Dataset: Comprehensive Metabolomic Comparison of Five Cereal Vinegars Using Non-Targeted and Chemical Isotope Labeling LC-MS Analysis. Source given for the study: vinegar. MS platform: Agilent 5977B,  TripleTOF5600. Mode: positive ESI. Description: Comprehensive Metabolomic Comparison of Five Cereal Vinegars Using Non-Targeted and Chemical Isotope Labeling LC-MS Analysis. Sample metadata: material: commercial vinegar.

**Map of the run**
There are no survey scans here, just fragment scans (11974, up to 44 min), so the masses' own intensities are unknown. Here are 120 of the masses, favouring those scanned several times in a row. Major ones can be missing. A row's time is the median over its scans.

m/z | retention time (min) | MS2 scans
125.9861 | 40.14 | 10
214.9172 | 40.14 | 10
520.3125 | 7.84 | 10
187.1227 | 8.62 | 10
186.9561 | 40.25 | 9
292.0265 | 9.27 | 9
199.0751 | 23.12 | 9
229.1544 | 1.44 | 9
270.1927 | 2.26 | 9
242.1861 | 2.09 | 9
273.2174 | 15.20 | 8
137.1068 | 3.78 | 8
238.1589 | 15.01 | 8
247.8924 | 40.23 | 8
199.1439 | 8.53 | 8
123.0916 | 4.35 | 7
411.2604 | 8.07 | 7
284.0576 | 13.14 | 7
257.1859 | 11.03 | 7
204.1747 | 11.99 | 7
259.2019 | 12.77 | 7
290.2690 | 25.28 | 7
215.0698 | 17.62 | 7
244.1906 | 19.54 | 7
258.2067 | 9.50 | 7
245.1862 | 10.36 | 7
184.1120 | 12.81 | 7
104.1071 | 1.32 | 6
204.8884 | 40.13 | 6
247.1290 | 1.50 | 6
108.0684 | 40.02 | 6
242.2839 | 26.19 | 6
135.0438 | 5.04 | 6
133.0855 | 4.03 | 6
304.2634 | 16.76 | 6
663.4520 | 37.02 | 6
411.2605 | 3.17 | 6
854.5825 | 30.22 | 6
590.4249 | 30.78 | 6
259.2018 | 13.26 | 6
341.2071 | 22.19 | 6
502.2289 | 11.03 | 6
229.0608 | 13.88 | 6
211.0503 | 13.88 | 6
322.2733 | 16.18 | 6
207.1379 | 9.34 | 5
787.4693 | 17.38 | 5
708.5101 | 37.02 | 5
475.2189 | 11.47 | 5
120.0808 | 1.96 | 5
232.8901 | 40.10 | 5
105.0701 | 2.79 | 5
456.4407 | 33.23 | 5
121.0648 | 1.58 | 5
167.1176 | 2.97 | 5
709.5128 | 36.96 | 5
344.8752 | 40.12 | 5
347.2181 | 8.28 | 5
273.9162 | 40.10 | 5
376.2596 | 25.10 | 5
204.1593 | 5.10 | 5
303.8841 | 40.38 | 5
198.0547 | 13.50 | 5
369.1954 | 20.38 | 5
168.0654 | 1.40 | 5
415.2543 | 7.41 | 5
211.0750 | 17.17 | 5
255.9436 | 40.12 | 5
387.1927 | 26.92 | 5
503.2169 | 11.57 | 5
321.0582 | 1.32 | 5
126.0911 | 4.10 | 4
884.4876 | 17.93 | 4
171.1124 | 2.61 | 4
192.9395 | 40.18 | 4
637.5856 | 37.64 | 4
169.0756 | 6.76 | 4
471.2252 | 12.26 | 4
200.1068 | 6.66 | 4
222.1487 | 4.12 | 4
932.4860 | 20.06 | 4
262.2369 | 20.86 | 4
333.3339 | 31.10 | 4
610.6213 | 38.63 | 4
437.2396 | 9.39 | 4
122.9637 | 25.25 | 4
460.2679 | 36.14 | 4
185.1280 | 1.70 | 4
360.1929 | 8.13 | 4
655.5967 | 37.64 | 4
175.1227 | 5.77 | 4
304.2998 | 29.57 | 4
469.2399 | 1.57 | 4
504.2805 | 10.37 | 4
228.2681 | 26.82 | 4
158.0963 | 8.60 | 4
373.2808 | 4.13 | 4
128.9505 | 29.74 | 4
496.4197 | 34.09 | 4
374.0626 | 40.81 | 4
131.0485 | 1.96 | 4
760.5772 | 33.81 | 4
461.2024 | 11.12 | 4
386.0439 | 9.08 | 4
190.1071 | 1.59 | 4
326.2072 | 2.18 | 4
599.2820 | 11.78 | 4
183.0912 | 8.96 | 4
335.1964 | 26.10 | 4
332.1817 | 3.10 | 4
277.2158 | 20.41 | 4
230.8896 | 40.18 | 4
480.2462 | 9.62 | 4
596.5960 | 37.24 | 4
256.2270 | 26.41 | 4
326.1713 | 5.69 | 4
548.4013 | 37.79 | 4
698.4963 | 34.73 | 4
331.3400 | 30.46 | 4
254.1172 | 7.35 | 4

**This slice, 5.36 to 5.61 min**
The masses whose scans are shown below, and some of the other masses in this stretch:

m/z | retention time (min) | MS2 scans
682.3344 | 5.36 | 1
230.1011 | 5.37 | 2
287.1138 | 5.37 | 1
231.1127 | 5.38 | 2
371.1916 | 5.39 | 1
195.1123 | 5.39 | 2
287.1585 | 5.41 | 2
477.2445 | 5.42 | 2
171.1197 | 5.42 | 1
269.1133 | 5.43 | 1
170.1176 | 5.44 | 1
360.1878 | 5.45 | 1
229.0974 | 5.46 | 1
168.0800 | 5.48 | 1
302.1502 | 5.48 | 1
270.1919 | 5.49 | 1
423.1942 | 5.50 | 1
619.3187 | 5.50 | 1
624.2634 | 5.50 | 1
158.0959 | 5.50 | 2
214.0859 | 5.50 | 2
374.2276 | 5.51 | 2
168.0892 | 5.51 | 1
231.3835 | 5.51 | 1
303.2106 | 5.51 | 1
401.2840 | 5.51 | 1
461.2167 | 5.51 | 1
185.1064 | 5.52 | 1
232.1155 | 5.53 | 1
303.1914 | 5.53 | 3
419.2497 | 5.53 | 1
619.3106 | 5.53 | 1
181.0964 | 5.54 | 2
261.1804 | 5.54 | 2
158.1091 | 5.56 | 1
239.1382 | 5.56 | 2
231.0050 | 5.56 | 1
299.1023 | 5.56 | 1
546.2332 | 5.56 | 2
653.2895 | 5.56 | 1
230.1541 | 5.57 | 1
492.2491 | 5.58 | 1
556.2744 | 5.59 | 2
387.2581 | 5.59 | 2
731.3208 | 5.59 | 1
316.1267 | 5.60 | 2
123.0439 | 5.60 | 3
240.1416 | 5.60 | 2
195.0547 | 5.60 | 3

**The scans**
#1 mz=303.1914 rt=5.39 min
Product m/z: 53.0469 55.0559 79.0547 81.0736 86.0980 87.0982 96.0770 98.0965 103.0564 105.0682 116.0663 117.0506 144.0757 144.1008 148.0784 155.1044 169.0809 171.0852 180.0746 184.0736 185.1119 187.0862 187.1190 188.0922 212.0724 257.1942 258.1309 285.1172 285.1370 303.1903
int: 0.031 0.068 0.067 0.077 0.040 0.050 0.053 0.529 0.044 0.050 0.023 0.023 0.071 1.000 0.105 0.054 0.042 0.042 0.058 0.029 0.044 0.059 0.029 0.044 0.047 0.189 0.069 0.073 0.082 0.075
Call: C14H27N2O5+; most likely C14H26N2O5 as [M+H]+. No structure assigned.

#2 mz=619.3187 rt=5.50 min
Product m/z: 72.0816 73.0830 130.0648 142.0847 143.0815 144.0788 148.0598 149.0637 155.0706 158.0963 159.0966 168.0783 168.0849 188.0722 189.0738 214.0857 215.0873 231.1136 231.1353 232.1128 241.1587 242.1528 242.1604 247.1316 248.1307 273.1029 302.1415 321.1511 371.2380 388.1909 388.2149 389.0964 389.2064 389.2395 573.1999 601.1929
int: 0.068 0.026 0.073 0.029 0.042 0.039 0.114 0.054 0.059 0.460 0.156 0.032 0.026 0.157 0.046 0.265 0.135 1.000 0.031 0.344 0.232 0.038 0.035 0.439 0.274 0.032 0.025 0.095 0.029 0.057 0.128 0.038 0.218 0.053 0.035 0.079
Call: Formula candidates: C30H48N2NaO10+, score 0.12. Small ions: 158.0963 C11H12N+, 130.0648 C9H8N+, 72.0816 C4H10N+.

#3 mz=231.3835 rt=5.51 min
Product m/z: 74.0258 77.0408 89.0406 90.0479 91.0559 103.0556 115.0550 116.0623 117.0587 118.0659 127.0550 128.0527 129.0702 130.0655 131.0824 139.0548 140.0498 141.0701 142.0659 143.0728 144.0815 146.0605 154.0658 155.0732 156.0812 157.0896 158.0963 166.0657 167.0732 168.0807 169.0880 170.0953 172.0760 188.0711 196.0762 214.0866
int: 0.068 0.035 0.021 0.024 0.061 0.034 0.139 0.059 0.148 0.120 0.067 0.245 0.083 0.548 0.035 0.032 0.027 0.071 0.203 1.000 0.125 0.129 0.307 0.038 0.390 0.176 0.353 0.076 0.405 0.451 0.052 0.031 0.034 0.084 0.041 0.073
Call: Not annotated.

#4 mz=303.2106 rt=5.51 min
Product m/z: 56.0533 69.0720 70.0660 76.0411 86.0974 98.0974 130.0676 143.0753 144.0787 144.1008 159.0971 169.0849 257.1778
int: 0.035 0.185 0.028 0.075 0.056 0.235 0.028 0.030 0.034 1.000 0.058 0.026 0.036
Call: Small ions: 98.0974 C6H12N+, 86.0974 C5H12N+.

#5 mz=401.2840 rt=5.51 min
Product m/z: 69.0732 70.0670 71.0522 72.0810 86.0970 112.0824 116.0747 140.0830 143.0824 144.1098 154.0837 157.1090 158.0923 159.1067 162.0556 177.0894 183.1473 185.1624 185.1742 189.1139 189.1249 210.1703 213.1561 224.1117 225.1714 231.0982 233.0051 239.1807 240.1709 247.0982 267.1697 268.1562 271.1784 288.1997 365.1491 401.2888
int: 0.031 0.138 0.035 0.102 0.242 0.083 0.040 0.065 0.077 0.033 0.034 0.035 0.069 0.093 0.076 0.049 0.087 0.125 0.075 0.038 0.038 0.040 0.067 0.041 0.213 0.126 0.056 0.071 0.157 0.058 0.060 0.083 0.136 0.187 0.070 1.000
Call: Small ions: 86.0970 C5H12N+, 72.0810 C4H10N+.

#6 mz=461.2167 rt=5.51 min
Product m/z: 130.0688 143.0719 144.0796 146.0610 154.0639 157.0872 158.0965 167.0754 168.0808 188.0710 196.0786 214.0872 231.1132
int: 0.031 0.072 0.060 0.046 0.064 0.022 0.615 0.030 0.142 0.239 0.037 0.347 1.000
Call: The ion is C26H29N4O4+. Confidence 1.00.
Assigned peaks: m/z 146.0610 C9H8NO+; m/z 158.0965 C11H12N+; m/z 168.0808 C12H10N+; m/z 188.0710 C11H10NO2+; m/z 214.0872 C13H12NO2+; m/z 231.1132 C13H15N2O2+

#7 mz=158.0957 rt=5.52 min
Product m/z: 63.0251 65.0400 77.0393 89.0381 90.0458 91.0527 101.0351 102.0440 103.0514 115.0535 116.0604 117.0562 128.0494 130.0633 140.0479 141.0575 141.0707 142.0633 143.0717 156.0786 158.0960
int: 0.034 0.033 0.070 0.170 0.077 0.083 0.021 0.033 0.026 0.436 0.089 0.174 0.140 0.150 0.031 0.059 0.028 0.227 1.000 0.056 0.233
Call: The ion is C11H12N+. Possibly formed in the source.

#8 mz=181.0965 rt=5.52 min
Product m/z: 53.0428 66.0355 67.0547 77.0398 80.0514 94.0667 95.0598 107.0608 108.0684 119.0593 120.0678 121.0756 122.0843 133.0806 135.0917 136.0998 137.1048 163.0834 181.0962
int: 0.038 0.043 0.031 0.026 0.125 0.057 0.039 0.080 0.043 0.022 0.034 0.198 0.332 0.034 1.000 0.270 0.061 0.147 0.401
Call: The ion is C9H13N2O2+. Confidence 0.99.
Assigned peaks: m/z 107.0608 C6H7N2+; m/z 121.0756 C7H9N2+; m/z 122.0843 C7H10N2+•; m/z 135.0917 C8H11N2+; m/z 136.0998 C8H12N2+•; m/z 181.0962 C9H13N2O2+ precursor

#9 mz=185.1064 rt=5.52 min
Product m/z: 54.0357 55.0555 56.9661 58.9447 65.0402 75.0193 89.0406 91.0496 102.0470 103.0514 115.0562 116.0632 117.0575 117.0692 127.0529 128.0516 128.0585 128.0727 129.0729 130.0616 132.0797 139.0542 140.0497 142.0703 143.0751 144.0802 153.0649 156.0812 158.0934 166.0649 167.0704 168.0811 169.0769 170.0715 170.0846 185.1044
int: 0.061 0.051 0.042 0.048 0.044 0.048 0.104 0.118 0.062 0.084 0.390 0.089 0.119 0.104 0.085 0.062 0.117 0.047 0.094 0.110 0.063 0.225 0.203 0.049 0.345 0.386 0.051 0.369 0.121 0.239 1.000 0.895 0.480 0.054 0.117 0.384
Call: The ion is C12H13N2+. Confidence 1.00.
Assigned peaks: m/z 117.0575 C8H7N+•; m/z 117.0692 C9H9+; m/z 139.0542 C11H7+; m/z 140.0497 C10H6N+; m/z 144.0802 C10H10N+; m/z 156.0812 C11H10N+; m/z 168.0811 C12H10N+; m/z 169.0769 C11H9N2+

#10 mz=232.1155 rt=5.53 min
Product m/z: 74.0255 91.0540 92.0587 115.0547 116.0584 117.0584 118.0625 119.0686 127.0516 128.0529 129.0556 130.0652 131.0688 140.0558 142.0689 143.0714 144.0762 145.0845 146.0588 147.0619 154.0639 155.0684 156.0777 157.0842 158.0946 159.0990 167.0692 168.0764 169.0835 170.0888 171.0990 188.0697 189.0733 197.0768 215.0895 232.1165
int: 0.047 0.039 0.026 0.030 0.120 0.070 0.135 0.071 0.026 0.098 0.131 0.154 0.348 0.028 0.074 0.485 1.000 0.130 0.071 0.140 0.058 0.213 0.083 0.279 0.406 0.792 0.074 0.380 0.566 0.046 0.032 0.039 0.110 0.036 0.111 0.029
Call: Ion formula probably C13H15N2O2+. The selected precursor is its M+1 isotope peak.

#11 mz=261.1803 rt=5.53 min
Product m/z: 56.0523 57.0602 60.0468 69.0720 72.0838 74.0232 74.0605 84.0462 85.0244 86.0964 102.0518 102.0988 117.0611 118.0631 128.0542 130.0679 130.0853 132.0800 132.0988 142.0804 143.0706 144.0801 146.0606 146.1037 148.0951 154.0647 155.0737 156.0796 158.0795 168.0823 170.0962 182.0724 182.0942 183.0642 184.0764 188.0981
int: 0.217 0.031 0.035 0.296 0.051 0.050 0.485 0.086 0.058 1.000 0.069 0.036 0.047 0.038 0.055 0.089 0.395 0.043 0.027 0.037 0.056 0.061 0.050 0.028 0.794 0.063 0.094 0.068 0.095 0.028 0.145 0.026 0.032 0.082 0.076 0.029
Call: Small ions: 86.0964 C5H12N+, 74.0605 C3H8NO+.

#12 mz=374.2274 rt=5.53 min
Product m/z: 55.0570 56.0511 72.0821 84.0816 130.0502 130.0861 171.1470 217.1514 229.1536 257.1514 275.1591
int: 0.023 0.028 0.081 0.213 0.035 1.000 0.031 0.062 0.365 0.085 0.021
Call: C17H32N3O6+; most likely C17H31N3O6 as [M+H]+. No structure assigned. Confidence 0.99.
Structure candidates for C17H31N3O6 [M+H]+, most likely first: COC(=O)NC(C(=O)NC(C(=O)NC(C(=O)O)C(C)C)C(C)C)C(C)C, p=0.39; not listed, p=0.61
Assigned peaks: m/z 84.0816 C5H10N+; m/z 130.0861 C6H12NO2+; m/z 229.1536 C11H21N2O3+; m/z 257.1514 C12H21N2O4+

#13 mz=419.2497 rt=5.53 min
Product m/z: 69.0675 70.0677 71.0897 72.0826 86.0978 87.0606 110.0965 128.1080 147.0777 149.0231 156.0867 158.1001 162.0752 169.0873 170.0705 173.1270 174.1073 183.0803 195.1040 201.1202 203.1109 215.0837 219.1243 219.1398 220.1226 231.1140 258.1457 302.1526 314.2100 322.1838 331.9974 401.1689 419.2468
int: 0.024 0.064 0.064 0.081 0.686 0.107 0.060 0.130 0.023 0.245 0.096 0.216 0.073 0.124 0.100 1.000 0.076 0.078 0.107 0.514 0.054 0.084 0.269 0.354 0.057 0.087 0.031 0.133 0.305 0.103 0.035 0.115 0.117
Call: Small ions: 128.1080 C7H14NO+, 110.0965 C7H12N+.

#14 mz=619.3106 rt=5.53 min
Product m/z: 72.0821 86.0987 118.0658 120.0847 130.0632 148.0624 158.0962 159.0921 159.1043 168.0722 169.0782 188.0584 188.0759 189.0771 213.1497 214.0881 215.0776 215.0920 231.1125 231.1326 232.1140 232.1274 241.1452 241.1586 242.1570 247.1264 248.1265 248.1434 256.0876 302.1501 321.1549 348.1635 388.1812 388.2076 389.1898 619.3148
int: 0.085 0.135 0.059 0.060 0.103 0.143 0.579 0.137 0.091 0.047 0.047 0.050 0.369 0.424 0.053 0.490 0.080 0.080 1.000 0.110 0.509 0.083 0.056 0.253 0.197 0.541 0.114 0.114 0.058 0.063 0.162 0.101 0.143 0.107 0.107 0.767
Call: Small ions: 158.0962 C11H12N+, 118.0658 C8H8N+.

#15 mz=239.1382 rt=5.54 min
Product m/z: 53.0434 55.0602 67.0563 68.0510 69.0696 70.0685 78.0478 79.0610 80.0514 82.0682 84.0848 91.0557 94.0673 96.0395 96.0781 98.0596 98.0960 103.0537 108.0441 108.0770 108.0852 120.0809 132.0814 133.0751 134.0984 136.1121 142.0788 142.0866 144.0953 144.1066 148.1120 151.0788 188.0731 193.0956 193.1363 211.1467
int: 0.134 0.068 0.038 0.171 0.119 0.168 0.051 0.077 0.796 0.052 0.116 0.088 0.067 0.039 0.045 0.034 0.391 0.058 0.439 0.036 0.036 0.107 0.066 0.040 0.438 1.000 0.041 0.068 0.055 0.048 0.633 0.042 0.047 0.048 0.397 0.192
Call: Small ions: 148.1120 C10H14N+, 136.1121 C9H14N+, 132.0814 C9H10N+, 120.0809 C8H10N+, 98.0960 C6H12N+, 69.0696 C5H9+.

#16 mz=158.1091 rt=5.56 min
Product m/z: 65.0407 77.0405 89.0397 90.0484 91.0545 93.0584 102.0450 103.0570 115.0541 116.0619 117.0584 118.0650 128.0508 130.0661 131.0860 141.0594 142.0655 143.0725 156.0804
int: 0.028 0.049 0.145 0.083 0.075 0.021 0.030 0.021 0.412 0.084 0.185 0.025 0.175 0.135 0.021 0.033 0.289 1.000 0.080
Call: Small ions: 115.0541 C9H7+, 91.0545 C7H7+, 89.0397 C7H5+.

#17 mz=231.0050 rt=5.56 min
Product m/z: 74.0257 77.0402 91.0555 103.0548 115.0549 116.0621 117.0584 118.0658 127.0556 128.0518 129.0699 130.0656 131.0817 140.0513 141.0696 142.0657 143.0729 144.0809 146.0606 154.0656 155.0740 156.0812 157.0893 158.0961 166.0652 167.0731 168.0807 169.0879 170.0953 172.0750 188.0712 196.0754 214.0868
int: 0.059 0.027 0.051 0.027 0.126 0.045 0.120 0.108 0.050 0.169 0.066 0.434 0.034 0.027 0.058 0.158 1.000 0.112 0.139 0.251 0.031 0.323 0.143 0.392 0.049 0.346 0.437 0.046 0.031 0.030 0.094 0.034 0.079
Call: Unknown.

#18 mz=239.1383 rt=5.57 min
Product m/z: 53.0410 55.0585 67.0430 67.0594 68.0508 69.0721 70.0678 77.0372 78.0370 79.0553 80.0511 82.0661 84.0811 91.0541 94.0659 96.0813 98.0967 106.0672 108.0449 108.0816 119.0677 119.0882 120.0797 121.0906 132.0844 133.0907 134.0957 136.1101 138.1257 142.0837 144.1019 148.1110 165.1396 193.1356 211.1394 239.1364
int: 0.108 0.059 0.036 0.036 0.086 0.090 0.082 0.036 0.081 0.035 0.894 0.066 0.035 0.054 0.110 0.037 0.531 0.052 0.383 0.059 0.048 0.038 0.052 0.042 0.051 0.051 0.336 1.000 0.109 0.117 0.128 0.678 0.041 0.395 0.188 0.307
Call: Ion formula probably C12H19N2O3+. The call may need more than this one scan.

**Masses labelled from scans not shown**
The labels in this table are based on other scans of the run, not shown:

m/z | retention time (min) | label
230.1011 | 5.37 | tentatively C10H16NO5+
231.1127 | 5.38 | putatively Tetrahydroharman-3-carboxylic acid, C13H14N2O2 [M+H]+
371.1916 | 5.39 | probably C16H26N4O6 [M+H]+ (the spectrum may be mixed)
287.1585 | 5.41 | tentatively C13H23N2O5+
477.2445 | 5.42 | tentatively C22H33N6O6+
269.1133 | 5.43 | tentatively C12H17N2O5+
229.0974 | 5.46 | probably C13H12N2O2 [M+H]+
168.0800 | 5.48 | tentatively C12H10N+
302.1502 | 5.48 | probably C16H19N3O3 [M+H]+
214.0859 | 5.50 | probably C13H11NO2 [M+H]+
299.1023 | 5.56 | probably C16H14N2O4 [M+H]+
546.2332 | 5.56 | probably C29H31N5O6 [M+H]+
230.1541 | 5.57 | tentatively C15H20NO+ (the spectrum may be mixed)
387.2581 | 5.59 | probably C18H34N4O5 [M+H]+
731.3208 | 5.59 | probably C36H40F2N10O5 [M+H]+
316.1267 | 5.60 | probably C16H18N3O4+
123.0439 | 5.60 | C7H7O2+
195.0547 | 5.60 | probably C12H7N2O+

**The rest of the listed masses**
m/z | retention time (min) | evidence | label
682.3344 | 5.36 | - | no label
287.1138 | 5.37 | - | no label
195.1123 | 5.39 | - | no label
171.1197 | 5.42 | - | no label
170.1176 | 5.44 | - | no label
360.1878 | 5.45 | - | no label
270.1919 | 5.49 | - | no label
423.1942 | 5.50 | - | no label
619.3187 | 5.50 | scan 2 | no label
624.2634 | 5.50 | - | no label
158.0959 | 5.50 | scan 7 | probably C11H12N+
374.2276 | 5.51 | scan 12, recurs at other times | probably C17H31N3O6 [M+H]+ (perhaps background, or a peak's tail)
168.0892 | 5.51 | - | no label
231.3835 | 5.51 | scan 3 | no label
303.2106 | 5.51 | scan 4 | no label
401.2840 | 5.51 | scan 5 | no label
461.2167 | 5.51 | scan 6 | C26H29N4O4+
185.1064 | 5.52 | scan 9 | C12H13N2+
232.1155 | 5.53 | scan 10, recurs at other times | perhaps an isotope peak of C13H15N2O2+ (perhaps background, or a peak's tail)
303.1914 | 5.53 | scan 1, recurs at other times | probably C14H26N2O5 [M+H]+ (perhaps background, or a peak's tail)
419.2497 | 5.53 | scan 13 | no label
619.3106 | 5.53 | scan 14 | no label
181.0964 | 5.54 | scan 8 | C9H13N2O2+
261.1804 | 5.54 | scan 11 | no label
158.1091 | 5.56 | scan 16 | no label
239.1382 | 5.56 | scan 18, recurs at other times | tentatively C12H19N2O3+ (perhaps background, or a peak's tail)
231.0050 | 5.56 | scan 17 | no label
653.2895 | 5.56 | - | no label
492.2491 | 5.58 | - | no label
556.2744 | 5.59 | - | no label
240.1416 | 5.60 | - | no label